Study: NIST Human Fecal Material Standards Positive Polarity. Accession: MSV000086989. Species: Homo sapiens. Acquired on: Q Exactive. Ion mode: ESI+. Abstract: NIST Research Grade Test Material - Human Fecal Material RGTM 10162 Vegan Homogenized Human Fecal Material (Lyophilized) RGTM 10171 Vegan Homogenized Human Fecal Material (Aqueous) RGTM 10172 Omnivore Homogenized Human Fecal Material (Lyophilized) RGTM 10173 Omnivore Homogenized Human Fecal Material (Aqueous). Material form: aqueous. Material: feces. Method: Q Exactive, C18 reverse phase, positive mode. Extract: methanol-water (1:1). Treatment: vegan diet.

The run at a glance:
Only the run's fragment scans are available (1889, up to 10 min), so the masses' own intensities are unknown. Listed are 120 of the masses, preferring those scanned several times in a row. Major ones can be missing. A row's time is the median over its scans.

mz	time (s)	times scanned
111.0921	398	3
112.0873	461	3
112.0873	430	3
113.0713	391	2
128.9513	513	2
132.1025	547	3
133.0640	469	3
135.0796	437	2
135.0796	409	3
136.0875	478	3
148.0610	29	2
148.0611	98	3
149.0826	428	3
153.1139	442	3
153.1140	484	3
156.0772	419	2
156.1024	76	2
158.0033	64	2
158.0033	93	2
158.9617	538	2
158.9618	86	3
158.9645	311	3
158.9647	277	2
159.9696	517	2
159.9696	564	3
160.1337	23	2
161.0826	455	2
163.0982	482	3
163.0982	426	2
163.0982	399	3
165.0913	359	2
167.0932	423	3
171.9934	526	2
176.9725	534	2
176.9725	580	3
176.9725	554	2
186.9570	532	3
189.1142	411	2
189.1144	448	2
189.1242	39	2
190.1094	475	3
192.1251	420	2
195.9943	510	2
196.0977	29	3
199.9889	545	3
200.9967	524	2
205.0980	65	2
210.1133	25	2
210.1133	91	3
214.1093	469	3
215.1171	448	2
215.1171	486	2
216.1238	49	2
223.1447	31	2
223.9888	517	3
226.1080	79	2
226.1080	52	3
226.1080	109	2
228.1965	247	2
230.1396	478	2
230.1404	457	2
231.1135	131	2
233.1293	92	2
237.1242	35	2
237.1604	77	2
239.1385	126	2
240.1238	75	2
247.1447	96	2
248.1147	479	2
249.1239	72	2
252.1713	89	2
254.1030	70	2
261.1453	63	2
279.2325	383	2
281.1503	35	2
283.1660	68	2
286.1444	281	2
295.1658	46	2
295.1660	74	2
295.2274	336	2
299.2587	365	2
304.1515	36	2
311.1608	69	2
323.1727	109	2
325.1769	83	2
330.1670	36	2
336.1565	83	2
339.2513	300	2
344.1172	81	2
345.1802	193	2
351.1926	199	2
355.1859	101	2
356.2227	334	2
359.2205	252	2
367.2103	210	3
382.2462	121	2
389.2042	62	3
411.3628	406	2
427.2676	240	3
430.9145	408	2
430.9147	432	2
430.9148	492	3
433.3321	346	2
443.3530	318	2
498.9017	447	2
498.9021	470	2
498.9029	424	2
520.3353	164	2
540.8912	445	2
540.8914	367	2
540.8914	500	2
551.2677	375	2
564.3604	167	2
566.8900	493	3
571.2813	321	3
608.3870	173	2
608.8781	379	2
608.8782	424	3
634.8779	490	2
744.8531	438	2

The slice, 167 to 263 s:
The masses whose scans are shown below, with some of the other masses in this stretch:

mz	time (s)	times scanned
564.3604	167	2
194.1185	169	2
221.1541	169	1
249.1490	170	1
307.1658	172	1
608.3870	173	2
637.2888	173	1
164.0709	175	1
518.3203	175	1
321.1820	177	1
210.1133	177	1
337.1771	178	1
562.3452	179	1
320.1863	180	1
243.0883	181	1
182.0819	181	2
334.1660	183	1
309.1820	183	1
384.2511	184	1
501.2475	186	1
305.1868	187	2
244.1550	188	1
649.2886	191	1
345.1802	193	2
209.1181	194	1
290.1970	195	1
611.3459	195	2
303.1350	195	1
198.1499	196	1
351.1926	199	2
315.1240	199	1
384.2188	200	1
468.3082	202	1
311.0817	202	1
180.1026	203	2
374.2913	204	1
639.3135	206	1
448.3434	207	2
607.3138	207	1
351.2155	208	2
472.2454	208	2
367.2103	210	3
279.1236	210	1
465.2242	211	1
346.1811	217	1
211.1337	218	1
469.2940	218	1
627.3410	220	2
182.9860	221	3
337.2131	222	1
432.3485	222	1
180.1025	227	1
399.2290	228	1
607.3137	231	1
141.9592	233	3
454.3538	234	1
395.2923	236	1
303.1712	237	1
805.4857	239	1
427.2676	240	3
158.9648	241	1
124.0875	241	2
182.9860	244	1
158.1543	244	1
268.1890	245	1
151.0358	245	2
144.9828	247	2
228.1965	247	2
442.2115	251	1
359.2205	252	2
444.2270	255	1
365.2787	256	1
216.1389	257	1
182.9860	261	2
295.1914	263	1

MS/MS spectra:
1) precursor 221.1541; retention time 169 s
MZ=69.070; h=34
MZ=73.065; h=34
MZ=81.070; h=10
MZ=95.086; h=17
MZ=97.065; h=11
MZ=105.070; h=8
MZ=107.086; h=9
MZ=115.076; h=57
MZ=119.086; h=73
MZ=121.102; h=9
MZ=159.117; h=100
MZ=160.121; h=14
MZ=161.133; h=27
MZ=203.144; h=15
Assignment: Ion formula C14H21O2+; adduct and structure open. (p = 1.00).
Assigned peaks: 69.070 C5H9+; 73.065 C4H9O+; 81.070 C6H9+; 95.086 C7H11+; 97.065 C6H9O+; 105.070 C8H9+; 107.086 C8H11+; 115.076 C6H11O2+; 119.086 C9H11+; 121.102 C9H13+; 159.117 C12H15+; 161.133 C12H17+; 203.144 C14H19O+

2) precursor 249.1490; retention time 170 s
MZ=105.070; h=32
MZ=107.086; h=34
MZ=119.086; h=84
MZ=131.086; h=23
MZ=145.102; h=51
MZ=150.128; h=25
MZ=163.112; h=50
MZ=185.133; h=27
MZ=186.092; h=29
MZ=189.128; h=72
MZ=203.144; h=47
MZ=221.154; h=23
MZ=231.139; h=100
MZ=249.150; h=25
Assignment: The ion is best explained as C15H21O3+.
Assigned peaks: 105.070 C8H9+; 107.086 C8H11+; 119.086 C9H11+; 131.086 C10H11+; 145.102 C11H13+; 163.112 C11H15O+; 185.133 C14H17+; 189.128 C13H17O+; 203.144 C14H19O+; 221.154 C14H21O2+; 231.139 C15H19O2+; 249.150 C15H21O3+ precursor

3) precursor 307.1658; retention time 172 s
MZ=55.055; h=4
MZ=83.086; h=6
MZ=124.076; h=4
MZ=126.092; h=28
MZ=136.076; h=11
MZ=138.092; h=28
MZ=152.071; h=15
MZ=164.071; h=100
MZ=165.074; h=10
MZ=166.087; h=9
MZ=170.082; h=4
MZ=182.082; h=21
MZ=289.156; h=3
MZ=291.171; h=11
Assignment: Ion formula C16H23N2O4+; adduct and structure open. (p = 0.99).
Assigned peaks: 55.055 C4H7+; 83.086 C6H11+; 124.076 C7H10NO+; 126.092 C7H12NO+; 136.076 C8H10NO+; 138.092 C8H12NO+; 152.071 C8H10NO2+; 164.071 C9H10NO2+; 166.087 C9H12NO2+; 170.082 C8H12NO3+; 182.082 C9H12NO3+

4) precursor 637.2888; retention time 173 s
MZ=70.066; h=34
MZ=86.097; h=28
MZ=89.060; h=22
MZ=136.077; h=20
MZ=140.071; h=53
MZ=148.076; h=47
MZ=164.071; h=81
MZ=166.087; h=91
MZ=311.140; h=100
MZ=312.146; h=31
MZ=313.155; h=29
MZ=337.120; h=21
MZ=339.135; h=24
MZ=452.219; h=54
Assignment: Ion formula probably C33H41N4O9+. (p = 0.74).
Assigned peaks: 70.066 C4H8N+; 86.097 C5H12N+; 136.077 C8H10NO+; 140.071 C7H10NO2+; 148.076 C9H10NO+; 164.071 C9H10NO2+; 166.087 C9H12NO2+; 311.140 C18H19N2O3+; 313.155 C18H21N2O3+; 337.120 C19H17N2O4+; 339.135 C19H19N2O4+; 452.219 C25H30N3O5+

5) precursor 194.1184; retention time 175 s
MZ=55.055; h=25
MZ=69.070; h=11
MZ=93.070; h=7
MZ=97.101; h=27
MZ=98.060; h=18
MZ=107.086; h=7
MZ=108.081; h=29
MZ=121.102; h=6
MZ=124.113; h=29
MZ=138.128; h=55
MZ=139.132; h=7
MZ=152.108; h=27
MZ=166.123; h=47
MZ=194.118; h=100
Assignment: Ion formula C11H16NO2+; adduct and structure open. (p = 0.92).
Assigned peaks: 55.055 C4H7+; 69.070 C5H9+; 93.070 C7H9+; 97.101 C7H13+; 98.060 C5H8NO+; 107.086 C8H11+; 108.081 C7H10N+; 121.102 C9H13+; 124.113 C8H14N+; 138.128 C9H16N+; 152.108 C9H14NO+; 166.123 C10H16NO+; 194.118 C11H16NO2+ precursor

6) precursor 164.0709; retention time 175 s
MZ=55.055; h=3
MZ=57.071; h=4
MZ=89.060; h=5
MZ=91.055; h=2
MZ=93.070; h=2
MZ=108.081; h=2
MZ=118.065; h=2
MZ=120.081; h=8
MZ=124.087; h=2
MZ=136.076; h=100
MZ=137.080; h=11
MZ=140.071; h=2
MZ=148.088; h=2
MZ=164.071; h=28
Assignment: Ion formula C9H10NO2+; adduct and structure open. (p = 0.95).
Assigned peaks: 120.081 C8H10N+; 136.076 C8H10NO+; 164.071 C9H10NO2+ precursor

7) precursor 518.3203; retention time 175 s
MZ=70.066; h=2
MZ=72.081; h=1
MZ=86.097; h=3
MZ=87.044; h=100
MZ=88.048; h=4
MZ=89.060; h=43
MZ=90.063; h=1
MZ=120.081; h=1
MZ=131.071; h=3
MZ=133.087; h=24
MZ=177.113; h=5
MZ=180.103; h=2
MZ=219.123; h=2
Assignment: Ion C22H48NO12+, likely [M+NH4]+ of C22H44O12; structure open. (p = 1.00). Likely class: Carboxylic acids and derivatives.
Ranked candidates for C22H44O12 [M+NH4]+: CC(=O)OCCOCCOCCOCCOCCOCCOCCOCCOCCOCCO (in silico) (0.21); COC(=O)CCOCCOCCOCCOCCOCCOCCOCCOCCOCCO (0.03); other (0.76)
Assigned peaks: 87.044 C4H7O2+; 89.060 C4H9O2+; 133.087 C6H13O3+; 177.113 C8H17O4+

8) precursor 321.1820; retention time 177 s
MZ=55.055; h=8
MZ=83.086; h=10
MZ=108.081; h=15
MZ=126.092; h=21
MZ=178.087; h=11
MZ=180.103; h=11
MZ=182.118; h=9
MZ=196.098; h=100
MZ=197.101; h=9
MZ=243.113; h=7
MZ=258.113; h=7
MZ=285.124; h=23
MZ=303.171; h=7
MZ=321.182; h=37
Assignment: Ion formula probably C17H25N2O4+. (p = 0.81).
Assigned peaks: 55.055 C4H7+; 83.086 C6H11+; 108.081 C7H10N+; 126.092 C7H12NO+; 178.087 C10H12NO2+; 180.103 C10H14NO2+; 182.118 C10H16NO2+; 196.098 C10H14NO3+; 243.113 C14H15N2O2+; 258.113 C15H16NO3+; 303.171 C17H23N2O3+; 321.182 C17H25N2O4+ precursor

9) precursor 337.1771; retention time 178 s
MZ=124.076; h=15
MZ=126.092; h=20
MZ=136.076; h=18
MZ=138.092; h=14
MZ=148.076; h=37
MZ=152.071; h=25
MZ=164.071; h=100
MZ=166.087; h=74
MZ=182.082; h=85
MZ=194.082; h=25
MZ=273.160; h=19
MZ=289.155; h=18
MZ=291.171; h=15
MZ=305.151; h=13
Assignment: Ion C17H25N2O5+, likely [M+H]+ of C17H24N2O5; structure open. (p = 0.81).
Assigned peaks: 124.076 C7H10NO+; 126.092 C7H12NO+; 136.076 C8H10NO+; 138.092 C8H12NO+; 148.076 C9H10NO+; 152.071 C8H10NO2+; 164.071 C9H10NO2+; 166.087 C9H12NO2+; 182.082 C9H12NO3+; 194.082 C10H12NO3+; 273.160 C16H21N2O2+; 289.155 C16H21N2O3+; 291.171 C16H23N2O3+; 305.151 C16H21N2O4+

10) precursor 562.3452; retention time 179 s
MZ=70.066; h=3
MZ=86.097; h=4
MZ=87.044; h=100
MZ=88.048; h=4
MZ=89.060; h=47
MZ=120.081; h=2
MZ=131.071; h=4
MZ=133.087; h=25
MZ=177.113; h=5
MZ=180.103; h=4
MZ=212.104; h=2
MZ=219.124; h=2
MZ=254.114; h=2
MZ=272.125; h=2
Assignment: Ion C24H52NO13+, likely [M+NH4]+ of C24H48O13; structure open. (p = 0.98). Likely class: Organooxygen compounds.
Ranked candidates for C24H48O13 [M+NH4]+: CC(=O)OCCOCCOCCOCCOCCOCCOCCOCCOCCOCCOCCO (in silico) (0.22); other (0.78)
Assigned peaks: 87.044 C4H7O2+; 89.060 C4H9O2+; 131.071 C6H11O3+; 133.087 C6H13O3+; 177.113 C8H17O4+; 180.103 C10H14NO2+

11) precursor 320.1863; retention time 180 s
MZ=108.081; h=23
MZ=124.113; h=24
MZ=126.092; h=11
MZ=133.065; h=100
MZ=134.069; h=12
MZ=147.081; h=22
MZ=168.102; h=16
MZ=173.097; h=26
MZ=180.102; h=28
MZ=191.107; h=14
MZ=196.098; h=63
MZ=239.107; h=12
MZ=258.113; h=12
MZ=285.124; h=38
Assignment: Ion formula C18H26NO4+; adduct and structure open. (p = 1.00).
Assigned peaks: 133.065 C9H9O+; 147.081 C10H11O+; 168.102 C9H14NO2+; 173.097 C12H13O+; 180.102 C10H14NO2+; 191.107 C12H15O2+; 196.098 C10H14NO3+; 239.107 C16H15O2+; 258.113 C15H16NO3+

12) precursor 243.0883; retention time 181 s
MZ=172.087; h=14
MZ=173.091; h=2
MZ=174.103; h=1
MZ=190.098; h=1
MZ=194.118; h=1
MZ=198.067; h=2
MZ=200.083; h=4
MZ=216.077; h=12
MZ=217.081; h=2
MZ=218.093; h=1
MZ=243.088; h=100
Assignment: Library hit: lumichrome; C12H10N4O2; [M+H]+; Cc1cc2nc3[nH]c(=O)[nH]c(=O)c3nc2cc1C. Belongs to Pteridines and derivatives.
Assigned peaks: 172.087 C10H10N3+; 198.067 C11H8N3O+; 200.083 C11H10N3O+; 216.077 C11H10N3O2+; 243.088 C12H11N4O2+ precursor

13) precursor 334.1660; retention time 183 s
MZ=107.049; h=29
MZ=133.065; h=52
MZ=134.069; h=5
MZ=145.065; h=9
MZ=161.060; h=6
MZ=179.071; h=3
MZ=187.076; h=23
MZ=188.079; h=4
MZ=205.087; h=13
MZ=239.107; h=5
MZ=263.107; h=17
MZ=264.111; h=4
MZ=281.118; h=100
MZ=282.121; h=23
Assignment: Ion C18H24NO5+, likely [M+NH4]+ of C18H20O5; structure open. (p = 0.97).
Assigned peaks: 107.049 C7H7O+; 133.065 C9H9O+; 145.065 C10H9O+; 161.060 C10H9O2+; 187.076 C12H11O2+; 205.087 C12H13O3+; 239.107 C16H15O2+; 263.107 C18H15O2+; 281.118 C18H17O3+

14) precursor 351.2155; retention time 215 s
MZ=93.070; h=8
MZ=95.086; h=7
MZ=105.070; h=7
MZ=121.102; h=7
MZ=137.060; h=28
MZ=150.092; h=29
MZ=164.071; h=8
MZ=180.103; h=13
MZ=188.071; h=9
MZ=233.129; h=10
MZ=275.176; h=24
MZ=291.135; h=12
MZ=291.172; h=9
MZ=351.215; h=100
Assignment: Fragments with one fitting formula: 150.092 C9H12NO+, 137.060 C8H9O2+, 121.102 C9H13+, 105.070 C8H9+, 95.086 C7H11+, 93.070 C7H9+. No formula scored well. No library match.

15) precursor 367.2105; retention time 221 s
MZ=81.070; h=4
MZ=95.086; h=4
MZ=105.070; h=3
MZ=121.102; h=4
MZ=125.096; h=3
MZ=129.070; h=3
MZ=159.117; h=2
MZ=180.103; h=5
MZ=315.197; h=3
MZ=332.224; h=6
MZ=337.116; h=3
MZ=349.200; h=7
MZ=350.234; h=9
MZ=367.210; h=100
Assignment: Ion formula probably C18H32NaO6+. This scan alone may not settle the call.

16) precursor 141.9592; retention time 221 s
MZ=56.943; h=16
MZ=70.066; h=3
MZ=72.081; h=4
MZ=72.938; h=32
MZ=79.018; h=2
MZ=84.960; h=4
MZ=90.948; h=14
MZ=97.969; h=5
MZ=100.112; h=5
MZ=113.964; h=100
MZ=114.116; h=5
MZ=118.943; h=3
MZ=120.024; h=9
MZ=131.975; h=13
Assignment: Reads as inorganic or metal-containing ion. (p = 0.80)

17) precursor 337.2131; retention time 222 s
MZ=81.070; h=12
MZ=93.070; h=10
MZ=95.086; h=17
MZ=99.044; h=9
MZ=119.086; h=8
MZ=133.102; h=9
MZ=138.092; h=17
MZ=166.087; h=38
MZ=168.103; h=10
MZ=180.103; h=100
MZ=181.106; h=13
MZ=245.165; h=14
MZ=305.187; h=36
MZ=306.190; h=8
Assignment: Precursor loses CH4O to 305.187. Formula candidates: C18H29N2O4+, score 0.68. The first would be C18H28N2O4 as [M+H]+. Under C18H29N2O4+: peaks explained: 305.187 C17H25N2O3+, 245.165 C15H21N2O+, 180.103 C10H14NO2+, 168.103 C9H14NO2+, 166.087 C9H12NO2+, 138.092 C8H12NO+, 133.102 C10H13+, 119.086 C9H11+, 99.044 C5H7O2+, 95.086 C7H11+, 93.070 C7H9+, 81.070 C6H9+. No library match.

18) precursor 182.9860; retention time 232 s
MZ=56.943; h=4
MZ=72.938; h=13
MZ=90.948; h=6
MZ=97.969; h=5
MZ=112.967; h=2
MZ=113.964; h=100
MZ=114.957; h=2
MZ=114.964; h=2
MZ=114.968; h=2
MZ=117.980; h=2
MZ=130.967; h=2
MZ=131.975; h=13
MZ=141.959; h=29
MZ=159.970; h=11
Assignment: Reads as inorganic or metal-containing ion. (p = 0.80)

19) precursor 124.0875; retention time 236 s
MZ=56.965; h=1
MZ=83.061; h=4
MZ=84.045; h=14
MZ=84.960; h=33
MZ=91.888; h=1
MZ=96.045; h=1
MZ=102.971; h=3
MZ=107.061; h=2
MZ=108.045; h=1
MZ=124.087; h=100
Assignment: Ion formula C6H10N3+; adduct and structure open. Possibly formed in the source.

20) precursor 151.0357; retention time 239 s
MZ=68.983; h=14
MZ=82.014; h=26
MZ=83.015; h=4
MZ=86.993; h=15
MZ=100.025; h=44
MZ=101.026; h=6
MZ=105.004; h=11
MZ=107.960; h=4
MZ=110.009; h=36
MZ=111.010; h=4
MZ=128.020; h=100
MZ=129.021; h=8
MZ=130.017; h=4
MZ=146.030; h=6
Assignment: Probably not a sample metabolite as such: magnesium adduct ion, MgC5H7N2O2+. (p = 0.79)

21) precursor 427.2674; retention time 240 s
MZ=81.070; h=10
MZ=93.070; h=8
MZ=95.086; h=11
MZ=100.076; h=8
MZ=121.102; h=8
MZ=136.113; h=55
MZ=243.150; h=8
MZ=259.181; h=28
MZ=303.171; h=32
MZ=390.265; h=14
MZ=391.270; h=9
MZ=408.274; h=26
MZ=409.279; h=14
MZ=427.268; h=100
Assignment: Ion formula probably C21H40NaO7+. Another ion of the same compound would help confirm this. Some main peaks are unassigned, so the spectrum may be mixed.

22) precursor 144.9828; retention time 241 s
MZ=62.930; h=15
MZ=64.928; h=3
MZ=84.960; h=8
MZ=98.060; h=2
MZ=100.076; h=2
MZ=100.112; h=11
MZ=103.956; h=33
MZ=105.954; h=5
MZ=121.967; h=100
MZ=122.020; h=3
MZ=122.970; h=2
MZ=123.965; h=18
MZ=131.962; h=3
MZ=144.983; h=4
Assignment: Reads as inorganic or metal-containing ion. (p = 0.80)

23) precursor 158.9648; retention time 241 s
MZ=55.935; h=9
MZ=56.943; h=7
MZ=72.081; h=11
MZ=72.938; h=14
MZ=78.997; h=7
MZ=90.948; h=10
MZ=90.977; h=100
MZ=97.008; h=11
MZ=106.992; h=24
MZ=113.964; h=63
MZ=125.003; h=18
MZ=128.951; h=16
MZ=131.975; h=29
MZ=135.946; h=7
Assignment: Reads as salt cluster ion. This scan alone may not settle the call. (p = 0.78)

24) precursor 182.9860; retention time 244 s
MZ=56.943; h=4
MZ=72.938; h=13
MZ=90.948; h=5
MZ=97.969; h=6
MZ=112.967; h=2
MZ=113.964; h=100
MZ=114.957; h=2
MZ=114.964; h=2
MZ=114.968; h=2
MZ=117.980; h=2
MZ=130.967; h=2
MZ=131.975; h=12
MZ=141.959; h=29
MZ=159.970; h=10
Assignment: Reads as inorganic or metal-containing ion. (p = 0.80)

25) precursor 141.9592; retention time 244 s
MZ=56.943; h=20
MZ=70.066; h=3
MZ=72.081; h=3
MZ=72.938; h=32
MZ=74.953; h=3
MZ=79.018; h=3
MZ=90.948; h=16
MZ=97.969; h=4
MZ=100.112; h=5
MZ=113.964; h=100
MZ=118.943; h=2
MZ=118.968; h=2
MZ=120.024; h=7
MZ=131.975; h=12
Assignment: Reads as inorganic or metal-containing ion. (p = 0.80)

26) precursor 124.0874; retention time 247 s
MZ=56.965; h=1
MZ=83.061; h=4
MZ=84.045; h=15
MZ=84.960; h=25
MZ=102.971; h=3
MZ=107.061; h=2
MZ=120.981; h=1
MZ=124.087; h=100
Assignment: Ion formula probably C6H10N3+. Possibly formed in the source.

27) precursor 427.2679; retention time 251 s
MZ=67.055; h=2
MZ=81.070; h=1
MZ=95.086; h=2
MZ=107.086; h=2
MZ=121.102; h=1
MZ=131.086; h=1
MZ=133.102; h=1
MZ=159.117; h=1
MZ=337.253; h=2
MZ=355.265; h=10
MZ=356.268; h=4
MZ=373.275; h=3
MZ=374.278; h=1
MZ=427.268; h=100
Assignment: Ion formula C21H40NaO7+; adduct and structure open. Another ion of the same compound would help confirm this.

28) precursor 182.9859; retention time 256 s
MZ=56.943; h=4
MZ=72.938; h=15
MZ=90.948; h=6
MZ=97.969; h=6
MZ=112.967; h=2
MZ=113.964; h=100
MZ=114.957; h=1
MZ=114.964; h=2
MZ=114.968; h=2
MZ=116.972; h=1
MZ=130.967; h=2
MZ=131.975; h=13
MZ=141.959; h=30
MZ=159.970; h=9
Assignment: Reads as inorganic or metal-containing ion. (p = 0.80)

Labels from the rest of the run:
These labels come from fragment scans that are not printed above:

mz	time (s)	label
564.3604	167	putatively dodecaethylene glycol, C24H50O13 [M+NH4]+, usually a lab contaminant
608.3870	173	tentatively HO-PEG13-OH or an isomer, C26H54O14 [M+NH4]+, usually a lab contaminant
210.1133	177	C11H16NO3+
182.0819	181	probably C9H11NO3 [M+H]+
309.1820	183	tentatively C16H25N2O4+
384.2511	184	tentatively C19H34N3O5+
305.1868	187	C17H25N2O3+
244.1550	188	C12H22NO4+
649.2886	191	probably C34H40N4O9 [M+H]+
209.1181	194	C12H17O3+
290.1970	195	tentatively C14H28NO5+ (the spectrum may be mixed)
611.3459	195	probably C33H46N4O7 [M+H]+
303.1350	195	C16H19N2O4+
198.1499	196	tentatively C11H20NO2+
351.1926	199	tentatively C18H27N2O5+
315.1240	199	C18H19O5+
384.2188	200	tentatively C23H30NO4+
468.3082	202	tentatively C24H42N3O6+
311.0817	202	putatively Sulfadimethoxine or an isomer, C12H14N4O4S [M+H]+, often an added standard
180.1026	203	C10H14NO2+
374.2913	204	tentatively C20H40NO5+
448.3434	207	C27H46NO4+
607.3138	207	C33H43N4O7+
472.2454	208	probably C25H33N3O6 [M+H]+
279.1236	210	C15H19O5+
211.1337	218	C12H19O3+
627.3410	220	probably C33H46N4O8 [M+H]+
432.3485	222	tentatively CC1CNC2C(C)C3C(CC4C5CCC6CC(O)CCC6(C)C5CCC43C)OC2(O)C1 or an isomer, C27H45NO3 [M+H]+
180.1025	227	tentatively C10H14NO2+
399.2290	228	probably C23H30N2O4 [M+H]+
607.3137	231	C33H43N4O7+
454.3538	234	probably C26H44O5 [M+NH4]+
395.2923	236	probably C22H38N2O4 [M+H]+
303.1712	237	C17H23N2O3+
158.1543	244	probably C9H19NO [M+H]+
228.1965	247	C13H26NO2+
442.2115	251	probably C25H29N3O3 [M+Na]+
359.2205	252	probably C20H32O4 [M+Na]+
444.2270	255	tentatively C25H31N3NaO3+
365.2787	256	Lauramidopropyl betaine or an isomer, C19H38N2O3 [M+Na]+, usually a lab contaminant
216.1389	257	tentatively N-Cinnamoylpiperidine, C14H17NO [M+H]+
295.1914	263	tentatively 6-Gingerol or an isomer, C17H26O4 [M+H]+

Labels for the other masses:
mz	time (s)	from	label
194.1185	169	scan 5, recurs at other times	C11H16NO2+ (perhaps background, or a peak's tail)
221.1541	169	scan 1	C14H21O2+
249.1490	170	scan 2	C15H21O3+
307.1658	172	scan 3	C16H23N2O4+
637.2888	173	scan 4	tentatively C33H41N4O9+
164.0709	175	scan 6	C9H10NO2+
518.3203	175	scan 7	probably C22H44O12 [M+NH4]+
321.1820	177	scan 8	tentatively C17H25N2O4+
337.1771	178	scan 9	probably C17H24N2O5 [M+H]+
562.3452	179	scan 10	probably C24H48O13 [M+NH4]+
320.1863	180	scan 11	C18H26NO4+
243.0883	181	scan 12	putatively lumichrome, C12H10N4O2 [M+H]+
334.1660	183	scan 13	probably C18H20O5 [M+NH4]+
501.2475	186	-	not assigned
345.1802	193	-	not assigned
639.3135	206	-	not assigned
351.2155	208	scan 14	not assigned
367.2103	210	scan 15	tentatively C18H32NaO6+
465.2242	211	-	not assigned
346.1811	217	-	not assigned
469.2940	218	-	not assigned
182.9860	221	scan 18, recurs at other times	probably an inorganic or metal-containing ion (perhaps background, or a peak's tail)
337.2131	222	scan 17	not assigned
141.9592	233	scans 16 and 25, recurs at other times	probably an inorganic or metal-containing ion (perhaps background, or a peak's tail)
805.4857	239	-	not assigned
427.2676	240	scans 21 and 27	tentatively C21H40NaO7+ (the spectrum may be mixed)
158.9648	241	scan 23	probably a salt cluster ion
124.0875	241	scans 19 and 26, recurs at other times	probably C6H10N3+ (perhaps background, or a peak's tail)
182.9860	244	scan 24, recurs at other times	probably an inorganic or metal-containing ion (perhaps background, or a peak's tail)
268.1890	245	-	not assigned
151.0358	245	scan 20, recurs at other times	probably a magnesium adduct ion (perhaps background, or a peak's tail)
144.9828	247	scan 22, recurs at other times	probably an inorganic or metal-containing ion (perhaps background, or a peak's tail)
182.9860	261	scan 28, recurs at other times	probably an inorganic or metal-containing ion (perhaps background, or a peak's tail)